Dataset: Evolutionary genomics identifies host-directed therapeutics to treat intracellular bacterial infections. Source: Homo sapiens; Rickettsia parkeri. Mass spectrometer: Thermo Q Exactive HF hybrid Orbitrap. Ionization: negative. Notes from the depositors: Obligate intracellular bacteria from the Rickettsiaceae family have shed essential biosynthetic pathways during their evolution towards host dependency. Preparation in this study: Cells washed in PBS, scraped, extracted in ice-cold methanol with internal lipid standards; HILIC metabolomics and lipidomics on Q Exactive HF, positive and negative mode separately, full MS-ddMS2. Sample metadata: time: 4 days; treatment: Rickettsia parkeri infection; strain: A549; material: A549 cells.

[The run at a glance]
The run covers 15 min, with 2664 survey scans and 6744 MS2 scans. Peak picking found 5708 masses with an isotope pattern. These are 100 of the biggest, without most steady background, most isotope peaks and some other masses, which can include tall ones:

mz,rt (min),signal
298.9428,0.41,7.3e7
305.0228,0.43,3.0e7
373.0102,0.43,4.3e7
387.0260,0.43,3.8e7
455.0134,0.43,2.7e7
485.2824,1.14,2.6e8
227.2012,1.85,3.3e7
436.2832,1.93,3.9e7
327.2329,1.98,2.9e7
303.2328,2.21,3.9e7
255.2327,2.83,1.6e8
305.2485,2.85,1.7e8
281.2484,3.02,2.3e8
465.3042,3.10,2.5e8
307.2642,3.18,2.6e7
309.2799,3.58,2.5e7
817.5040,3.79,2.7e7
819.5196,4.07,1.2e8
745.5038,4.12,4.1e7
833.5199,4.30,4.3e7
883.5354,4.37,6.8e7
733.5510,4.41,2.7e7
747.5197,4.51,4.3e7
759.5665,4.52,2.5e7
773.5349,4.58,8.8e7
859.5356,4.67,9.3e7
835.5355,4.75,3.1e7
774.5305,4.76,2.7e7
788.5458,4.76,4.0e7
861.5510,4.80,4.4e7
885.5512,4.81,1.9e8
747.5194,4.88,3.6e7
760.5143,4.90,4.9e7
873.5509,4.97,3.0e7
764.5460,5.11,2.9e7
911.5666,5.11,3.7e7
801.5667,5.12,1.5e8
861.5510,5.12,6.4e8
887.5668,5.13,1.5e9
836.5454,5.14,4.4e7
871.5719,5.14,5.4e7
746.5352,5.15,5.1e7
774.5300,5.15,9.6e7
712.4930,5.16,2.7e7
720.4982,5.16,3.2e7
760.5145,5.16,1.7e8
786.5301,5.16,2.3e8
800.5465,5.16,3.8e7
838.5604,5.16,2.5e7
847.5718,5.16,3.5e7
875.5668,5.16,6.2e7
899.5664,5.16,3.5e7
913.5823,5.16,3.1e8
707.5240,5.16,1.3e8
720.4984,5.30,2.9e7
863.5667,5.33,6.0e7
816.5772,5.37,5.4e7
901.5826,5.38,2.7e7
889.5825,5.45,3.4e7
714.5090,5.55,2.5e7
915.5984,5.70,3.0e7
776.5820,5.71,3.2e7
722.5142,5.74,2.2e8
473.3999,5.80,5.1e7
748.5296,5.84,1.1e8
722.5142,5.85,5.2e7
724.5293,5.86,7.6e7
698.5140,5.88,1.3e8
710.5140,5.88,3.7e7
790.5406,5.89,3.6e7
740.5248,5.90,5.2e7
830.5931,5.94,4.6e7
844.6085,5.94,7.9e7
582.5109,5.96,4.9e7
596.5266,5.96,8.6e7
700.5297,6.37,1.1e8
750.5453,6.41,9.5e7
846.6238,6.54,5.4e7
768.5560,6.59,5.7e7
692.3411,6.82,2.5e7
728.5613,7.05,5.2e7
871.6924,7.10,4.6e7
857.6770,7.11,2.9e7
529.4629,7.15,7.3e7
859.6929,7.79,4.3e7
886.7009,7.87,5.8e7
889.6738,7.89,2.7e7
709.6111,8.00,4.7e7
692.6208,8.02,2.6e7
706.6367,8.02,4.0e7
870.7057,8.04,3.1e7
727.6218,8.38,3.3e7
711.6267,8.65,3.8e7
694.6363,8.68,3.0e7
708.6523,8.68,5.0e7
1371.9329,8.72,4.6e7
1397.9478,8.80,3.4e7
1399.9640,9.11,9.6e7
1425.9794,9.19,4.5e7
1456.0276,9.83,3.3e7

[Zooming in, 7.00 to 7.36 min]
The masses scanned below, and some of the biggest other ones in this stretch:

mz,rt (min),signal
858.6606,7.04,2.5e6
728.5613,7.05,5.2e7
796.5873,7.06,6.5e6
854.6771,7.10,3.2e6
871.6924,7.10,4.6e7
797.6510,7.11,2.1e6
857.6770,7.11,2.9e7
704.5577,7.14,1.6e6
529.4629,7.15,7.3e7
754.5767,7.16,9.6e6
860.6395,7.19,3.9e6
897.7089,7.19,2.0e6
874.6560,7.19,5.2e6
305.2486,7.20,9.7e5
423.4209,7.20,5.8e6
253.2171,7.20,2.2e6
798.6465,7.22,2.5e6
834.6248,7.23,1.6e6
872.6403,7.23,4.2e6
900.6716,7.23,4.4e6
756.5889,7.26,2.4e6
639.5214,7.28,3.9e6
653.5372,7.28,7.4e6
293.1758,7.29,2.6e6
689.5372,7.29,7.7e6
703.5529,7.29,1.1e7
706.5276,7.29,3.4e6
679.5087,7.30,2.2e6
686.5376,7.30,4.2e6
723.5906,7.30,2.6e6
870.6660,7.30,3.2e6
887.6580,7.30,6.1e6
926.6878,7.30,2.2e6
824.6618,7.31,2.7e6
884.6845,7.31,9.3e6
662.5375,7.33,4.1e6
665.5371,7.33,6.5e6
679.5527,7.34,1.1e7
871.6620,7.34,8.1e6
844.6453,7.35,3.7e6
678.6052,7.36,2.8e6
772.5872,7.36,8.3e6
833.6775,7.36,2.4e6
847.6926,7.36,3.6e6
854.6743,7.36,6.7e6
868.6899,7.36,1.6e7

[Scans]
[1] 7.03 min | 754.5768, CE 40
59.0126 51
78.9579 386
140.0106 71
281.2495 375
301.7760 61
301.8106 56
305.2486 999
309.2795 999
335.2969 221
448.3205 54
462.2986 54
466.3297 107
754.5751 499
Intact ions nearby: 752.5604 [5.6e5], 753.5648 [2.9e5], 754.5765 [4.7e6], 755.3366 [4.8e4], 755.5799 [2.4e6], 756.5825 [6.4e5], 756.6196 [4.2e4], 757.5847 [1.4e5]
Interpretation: C43H81NO7P-; most likely C43H82NO7P as [M-H]-. No structure assigned. Estimated probability 0.96. Likely class: Glycerophospholipids.
Peak formulas, by exact mass: m/z 305.2486 C20H33O2- | m/z 309.2795 C20H37O2- | m/z 448.3205 C23H47NO5P- | m/z 462.2986 C23H45NO6P- | m/z 466.3297 C23H49NO6P- | m/z 754.5751 C43H81NO7P- precursor

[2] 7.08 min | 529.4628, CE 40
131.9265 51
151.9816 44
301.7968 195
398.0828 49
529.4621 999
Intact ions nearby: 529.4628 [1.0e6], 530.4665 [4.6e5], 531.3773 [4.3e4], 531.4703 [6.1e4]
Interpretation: Ion formula probably C35H61O3-. This scan alone may not settle the call.

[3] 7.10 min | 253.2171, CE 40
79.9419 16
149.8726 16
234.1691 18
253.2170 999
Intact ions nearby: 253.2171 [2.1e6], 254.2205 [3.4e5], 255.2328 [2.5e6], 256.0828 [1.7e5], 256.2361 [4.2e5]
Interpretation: Ion formula probably C16H29O2-. This scan alone may not settle the call.

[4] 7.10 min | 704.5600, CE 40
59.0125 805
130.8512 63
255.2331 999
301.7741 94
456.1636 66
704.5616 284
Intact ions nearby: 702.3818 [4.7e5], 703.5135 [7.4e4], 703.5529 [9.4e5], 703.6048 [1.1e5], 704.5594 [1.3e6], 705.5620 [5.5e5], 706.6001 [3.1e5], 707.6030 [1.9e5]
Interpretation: Tentatively the lipid PE O-34:0 (C39H80NO7P, [M-H]-). Estimated probability 0.64.
Peak formulas, by exact mass: m/z 255.2331 C16H31O2- | m/z 704.5616 C39H79NO7P- precursor

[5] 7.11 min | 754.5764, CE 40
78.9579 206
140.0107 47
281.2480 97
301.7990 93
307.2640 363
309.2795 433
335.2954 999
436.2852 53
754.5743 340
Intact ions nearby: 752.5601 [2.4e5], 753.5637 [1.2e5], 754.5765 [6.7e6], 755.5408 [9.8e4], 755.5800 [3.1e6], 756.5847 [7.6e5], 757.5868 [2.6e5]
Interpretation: C43H81NO7P-; most likely C43H82NO7P as [M-H]-. No structure assigned. Estimated probability 0.97. Likely class: Glycerophospholipids.
Peak formulas, by exact mass: m/z 140.0107 C2H7NO4P- | m/z 281.2480 C18H33O2- | m/z 307.2640 C20H35O2- | m/z 309.2795 C20H37O2- | m/z 335.2954 C22H39O2- | m/z 754.5743 C43H81NO7P- precursor

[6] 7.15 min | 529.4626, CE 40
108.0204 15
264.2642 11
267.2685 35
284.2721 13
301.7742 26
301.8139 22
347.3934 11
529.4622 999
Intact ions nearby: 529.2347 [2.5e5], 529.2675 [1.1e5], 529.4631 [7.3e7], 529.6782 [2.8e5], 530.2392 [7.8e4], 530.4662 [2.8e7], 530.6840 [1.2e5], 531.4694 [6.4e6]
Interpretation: [M-H]- of C35H62O3; a weak lead is Irganox 1076, CCCCCCCCCCCCCCCCCCOC(=O)CCc1cc(C(C)(C)C)c(O)c(C(C)(C)C)c1 or something close to it.

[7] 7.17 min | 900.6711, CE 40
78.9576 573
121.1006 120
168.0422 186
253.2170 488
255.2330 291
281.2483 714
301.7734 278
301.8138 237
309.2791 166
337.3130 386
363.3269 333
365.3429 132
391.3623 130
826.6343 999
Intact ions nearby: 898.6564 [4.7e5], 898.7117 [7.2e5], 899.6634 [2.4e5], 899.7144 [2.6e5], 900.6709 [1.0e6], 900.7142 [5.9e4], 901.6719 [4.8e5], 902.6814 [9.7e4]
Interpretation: [M+CH3COO]- of PC 40:2, C48H92NO8P (rule-based lipid annotation).
Peak formulas, by exact mass: m/z 168.0422 C4H11NO4P- | m/z 253.2170 C16H29O2- | m/z 255.2330 C16H31O2- | m/z 281.2483 C18H33O2- | m/z 309.2791 C20H37O2- | m/z 363.3269 C24H43O2- | m/z 365.3429 C24H45O2- | m/z 826.6343 C47H89NO8P- (loss of C3H6O2)

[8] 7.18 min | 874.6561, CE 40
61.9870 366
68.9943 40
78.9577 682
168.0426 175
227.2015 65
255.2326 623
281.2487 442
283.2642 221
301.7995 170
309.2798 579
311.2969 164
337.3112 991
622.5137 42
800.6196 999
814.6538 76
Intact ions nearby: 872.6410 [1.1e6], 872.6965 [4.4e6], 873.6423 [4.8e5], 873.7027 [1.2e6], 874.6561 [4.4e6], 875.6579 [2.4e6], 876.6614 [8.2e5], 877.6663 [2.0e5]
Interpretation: Level 3: PC 38:1 | C46H90NO8P | [M+CH3COO]-.
Peak formulas, by exact mass: m/z 168.0426 C4H11NO4P- | m/z 227.2015 C14H27O2- | m/z 255.2326 C16H31O2- | m/z 281.2487 C18H33O2- | m/z 283.2642 C18H35O2- | m/z 309.2798 C20H37O2- | m/z 337.3112 C22H41O2-

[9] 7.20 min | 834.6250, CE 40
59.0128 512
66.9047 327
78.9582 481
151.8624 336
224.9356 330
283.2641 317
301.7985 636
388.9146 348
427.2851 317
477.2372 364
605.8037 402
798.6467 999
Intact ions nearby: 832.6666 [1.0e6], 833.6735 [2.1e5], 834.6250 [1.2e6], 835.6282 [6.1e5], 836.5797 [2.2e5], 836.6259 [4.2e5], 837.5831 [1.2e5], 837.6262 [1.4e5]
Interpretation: Ion formula probably C45H89NO10P-. Some main peaks are unassigned, so the spectrum may be mixed.

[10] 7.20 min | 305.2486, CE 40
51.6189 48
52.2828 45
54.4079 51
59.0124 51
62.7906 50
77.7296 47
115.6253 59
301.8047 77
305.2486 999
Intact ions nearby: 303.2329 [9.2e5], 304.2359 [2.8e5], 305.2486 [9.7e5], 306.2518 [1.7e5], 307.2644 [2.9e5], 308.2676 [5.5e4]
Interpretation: Ion formula probably C20H33O2-. Possibly formed in the source.

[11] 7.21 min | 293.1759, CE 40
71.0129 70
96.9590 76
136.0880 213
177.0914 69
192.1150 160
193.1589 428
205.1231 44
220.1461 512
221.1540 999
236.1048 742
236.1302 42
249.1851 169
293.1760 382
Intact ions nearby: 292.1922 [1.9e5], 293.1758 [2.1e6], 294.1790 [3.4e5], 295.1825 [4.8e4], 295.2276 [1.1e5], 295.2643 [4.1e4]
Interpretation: Level 4: C17H25O4-.
Peak formulas, by exact mass: m/z 71.0129 C3H3O2- | m/z 177.0914 C11H13O2- (loss of C6H12O2) | m/z 192.1150 C12H16O2-• | m/z 193.1589 C13H21O- (loss of C4H4O3) | m/z 205.1231 C13H17O2- (loss of C4H8O2) | m/z 220.1461 C14H20O2-• | m/z 221.1540 C14H21O2- (loss of C3H4O2) | m/z 236.1048 C13H16O4-• | m/z 249.1851 C16H25O2- (loss of CO2) | m/z 293.1760 C17H25O4- precursor

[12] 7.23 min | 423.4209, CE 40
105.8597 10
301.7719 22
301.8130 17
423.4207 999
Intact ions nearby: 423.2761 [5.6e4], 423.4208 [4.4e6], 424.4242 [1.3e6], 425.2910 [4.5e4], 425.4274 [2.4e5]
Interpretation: Ion formula probably C28H55O2-.

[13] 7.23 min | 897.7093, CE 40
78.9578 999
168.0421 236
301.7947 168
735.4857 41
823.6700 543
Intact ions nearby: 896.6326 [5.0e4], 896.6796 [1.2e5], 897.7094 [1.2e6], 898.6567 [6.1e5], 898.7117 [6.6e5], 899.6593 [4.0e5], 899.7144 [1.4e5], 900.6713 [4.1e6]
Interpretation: Ion formula probably C51H98N2O8P-.

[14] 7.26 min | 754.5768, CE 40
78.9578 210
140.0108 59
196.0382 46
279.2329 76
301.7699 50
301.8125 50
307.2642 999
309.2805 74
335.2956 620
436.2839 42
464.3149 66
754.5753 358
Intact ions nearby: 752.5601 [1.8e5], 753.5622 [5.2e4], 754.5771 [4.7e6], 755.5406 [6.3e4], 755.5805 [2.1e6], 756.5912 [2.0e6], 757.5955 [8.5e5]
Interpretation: C43H81NO7P-; most likely C43H82NO7P as [M-H]-. No structure assigned. Estimated probability 0.97. Likely class: Glycerophospholipids.
Peak formulas, by exact mass: m/z 140.0108 C2H7NO4P- | m/z 196.0382 C5H11NO5P- | m/z 279.2329 C18H31O2- | m/z 307.2642 C20H35O2- | m/z 309.2805 C20H37O2- | m/z 335.2956 C22H39O2- | m/z 436.2839 C21H43NO6P- | m/z 464.3149 C23H47NO6P- | m/z 754.5753 C43H81NO7P- precursor

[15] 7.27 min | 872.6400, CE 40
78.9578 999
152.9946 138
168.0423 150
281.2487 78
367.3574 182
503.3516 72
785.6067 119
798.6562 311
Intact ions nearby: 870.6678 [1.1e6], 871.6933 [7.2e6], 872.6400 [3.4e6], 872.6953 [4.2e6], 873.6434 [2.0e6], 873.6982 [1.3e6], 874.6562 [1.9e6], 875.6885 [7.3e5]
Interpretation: Ion formula C48H91NO10P-; adduct and structure open. The spectrum may be mixed.

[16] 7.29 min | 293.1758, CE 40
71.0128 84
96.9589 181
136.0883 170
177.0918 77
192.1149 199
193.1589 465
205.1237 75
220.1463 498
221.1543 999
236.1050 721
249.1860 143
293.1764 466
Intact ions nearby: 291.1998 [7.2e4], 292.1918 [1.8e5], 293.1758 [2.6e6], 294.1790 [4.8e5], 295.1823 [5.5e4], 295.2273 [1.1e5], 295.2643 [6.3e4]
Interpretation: Formula only (level 4): ion C17H25O4-; adduct uncertain.
Peak formulas, by exact mass: m/z 71.0128 C3H3O2- | m/z 136.0883 C9H12O-• | m/z 177.0918 C11H13O2- (loss of C6H12O2) | m/z 192.1149 C12H16O2-• | m/z 193.1589 C13H21O- (loss of C4H4O3) | m/z 205.1237 C13H17O2- (loss of C4H8O2) | m/z 220.1463 C14H20O2-• | m/z 221.1543 C14H21O2- (loss of C3H4O2) | m/z 236.1050 C13H16O4-• | m/z 249.1860 C16H25O2- (loss of CO2) | m/z 293.1764 C17H25O4- precursor

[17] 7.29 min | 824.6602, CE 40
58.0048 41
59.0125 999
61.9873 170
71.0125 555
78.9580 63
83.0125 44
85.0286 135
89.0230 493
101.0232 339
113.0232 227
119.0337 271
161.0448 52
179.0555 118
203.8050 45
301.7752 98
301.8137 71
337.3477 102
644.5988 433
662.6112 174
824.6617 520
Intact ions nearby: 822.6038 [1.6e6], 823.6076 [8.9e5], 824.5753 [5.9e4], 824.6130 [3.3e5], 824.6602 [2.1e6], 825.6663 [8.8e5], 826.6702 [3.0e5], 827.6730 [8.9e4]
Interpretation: Ion formula C48H90NO9-; adduct and structure open.

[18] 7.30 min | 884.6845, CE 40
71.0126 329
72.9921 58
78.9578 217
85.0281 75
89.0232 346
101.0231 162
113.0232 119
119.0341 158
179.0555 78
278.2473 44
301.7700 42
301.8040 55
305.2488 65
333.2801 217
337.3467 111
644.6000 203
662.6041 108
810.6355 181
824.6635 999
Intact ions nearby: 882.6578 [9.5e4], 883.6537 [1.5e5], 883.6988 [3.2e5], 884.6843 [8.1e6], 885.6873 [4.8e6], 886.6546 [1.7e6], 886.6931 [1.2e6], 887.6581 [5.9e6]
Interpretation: Elutes with scan 17, and together they fit one molecule, C48H91NO9, as [M-H]- there and [M+CH3COO]- here. That would make the ion C50H94NO11-.

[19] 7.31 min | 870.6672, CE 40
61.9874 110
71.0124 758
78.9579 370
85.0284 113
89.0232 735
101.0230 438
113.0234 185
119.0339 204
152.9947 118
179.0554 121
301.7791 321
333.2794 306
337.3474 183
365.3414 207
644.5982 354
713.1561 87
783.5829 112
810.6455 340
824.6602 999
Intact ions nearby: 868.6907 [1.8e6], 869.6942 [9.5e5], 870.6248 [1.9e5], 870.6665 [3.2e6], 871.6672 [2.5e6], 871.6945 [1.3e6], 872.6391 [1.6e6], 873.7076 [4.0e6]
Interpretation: Elutes with scan 18, and the two masses fit one molecule, C48H91NO9, as [M+CH3COO]- there and [M+HCOO]- here. That would make the ion C49H92NO11-.
Peak formulas, by exact mass: m/z 85.0284 C4H5O2- | m/z 113.0234 C5H5O3- | m/z 119.0339 C4H7O4- | m/z 179.0554 C6H11O6- | m/z 333.2794 C22H37O2- | m/z 337.3474 C23H45O- | m/z 365.3414 C24H45O2- | m/z 644.5982 C42H78NO3- | m/z 810.6455 C47H88NO9- (loss of C2H4O2) | m/z 824.6602 C48H90NO9- (loss of CH2O2)

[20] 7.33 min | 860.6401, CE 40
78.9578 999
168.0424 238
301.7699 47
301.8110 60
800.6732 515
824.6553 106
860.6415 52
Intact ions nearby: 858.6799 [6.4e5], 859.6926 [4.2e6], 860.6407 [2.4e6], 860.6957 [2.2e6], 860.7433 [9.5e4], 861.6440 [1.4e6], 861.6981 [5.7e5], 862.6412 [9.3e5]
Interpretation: Appears at about the same time as scan 8, and the two masses fit one molecule, C46H90NO8P, as [M+CH3COO]- there and [M+HCOO]- here. That would make the ion C47H91NO10P-.

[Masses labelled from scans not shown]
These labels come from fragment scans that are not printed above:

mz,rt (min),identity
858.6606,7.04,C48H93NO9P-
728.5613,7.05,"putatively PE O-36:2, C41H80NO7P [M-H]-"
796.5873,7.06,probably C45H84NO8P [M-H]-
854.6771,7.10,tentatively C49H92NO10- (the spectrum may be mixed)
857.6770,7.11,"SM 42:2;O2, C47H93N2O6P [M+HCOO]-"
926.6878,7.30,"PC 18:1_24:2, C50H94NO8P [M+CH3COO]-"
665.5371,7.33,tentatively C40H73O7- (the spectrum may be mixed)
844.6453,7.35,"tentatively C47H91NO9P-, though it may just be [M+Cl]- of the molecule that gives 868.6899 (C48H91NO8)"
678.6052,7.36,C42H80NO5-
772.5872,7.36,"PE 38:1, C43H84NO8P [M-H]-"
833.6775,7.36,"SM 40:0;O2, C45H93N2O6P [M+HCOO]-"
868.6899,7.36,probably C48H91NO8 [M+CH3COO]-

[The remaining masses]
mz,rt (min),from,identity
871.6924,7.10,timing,probably [M+CH3COO]- of the molecule that gives 857.6770 (SM 42:2;O2)
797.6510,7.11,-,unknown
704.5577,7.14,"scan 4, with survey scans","probably an isotope peak of 703.5529, and not the ion that its scan alone suggests"
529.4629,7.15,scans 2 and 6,"tentatively Irganox 1076 or an isomer, C35H62O3 [M-H]-, usually a lab contaminant"
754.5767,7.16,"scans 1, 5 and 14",probably C43H82NO7P [M-H]-
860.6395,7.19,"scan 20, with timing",probably [M+HCOO]- of the molecule that gives 874.6560 (PC 38:1)
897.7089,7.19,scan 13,tentatively C51H98N2O8P-
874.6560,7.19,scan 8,"PC 38:1, C46H90NO8P [M+CH3COO]-"
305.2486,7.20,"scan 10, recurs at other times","tentatively C20H33O2- (perhaps background, or a peak's tail)"
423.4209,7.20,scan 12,tentatively C28H55O2-
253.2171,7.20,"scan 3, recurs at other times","tentatively C16H29O2- (perhaps background, or a peak's tail)"
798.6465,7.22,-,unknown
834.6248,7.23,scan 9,tentatively C45H89NO10P- (the spectrum may be mixed)
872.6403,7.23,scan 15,probably C48H91NO10P- (the spectrum may be mixed)
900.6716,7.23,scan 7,"PC 40:2, C48H92NO8P [M+CH3COO]-"
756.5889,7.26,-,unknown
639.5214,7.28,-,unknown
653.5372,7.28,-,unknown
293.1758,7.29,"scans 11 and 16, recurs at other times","C17H25O4- (perhaps background, or a peak's tail)"
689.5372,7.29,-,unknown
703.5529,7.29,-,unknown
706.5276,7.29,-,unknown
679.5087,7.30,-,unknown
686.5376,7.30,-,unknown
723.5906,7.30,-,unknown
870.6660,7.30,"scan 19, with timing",probably [M+HCOO]- of the molecule that gives 884.6845 (C48H91NO9)
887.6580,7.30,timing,probably [M+NO3]- of the molecule that gives 884.6845 (C48H91NO9)
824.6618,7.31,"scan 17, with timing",probably [M-H]- of the molecule that gives 884.6845 (C48H91NO9)
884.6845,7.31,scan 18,probably C48H91NO9 [M+CH3COO]-
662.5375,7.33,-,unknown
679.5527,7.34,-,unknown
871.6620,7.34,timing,probably [M+NO3]- of the molecule that gives 868.6899 (C48H91NO8)
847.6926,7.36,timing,probably [M+CH3COO]- of the molecule that gives 833.6775 (SM 40:0;O2)
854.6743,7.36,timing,probably [M+HCOO]- of the molecule that gives 868.6899 (C48H91NO8)

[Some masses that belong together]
- At 7.11 min, 2 masses probably come from one molecule, SM 42:2;O2 (C47H93N2O6P): 857.6770 [M+HCOO]- and 871.6924 [M+CH3COO]-.
- At 7.19 min, 2 masses probably come from one molecule, PC 38:1 (C46H90NO8P): 874.6560 [M+CH3COO]- and 860.6395 [M+HCOO]-.
- At 7.31 min, 4 masses probably come from one molecule, C48H91NO9: 884.6845 [M+CH3COO]-, 824.6618 [M-H]-, 870.6660 [M+HCOO]- and 887.6580 [M+NO3]-.
- At 7.36 min, 2 masses probably come from one molecule, SM 40:0;O2 (C45H93N2O6P): 833.6775 [M+HCOO]- and 847.6926 [M+CH3COO]-.
- At 7.36 min, 3 masses probably come from one molecule, C48H91NO8: 868.6899 [M+CH3COO]-, 854.6743 [M+HCOO]- and 871.6620 [M+NO3]-.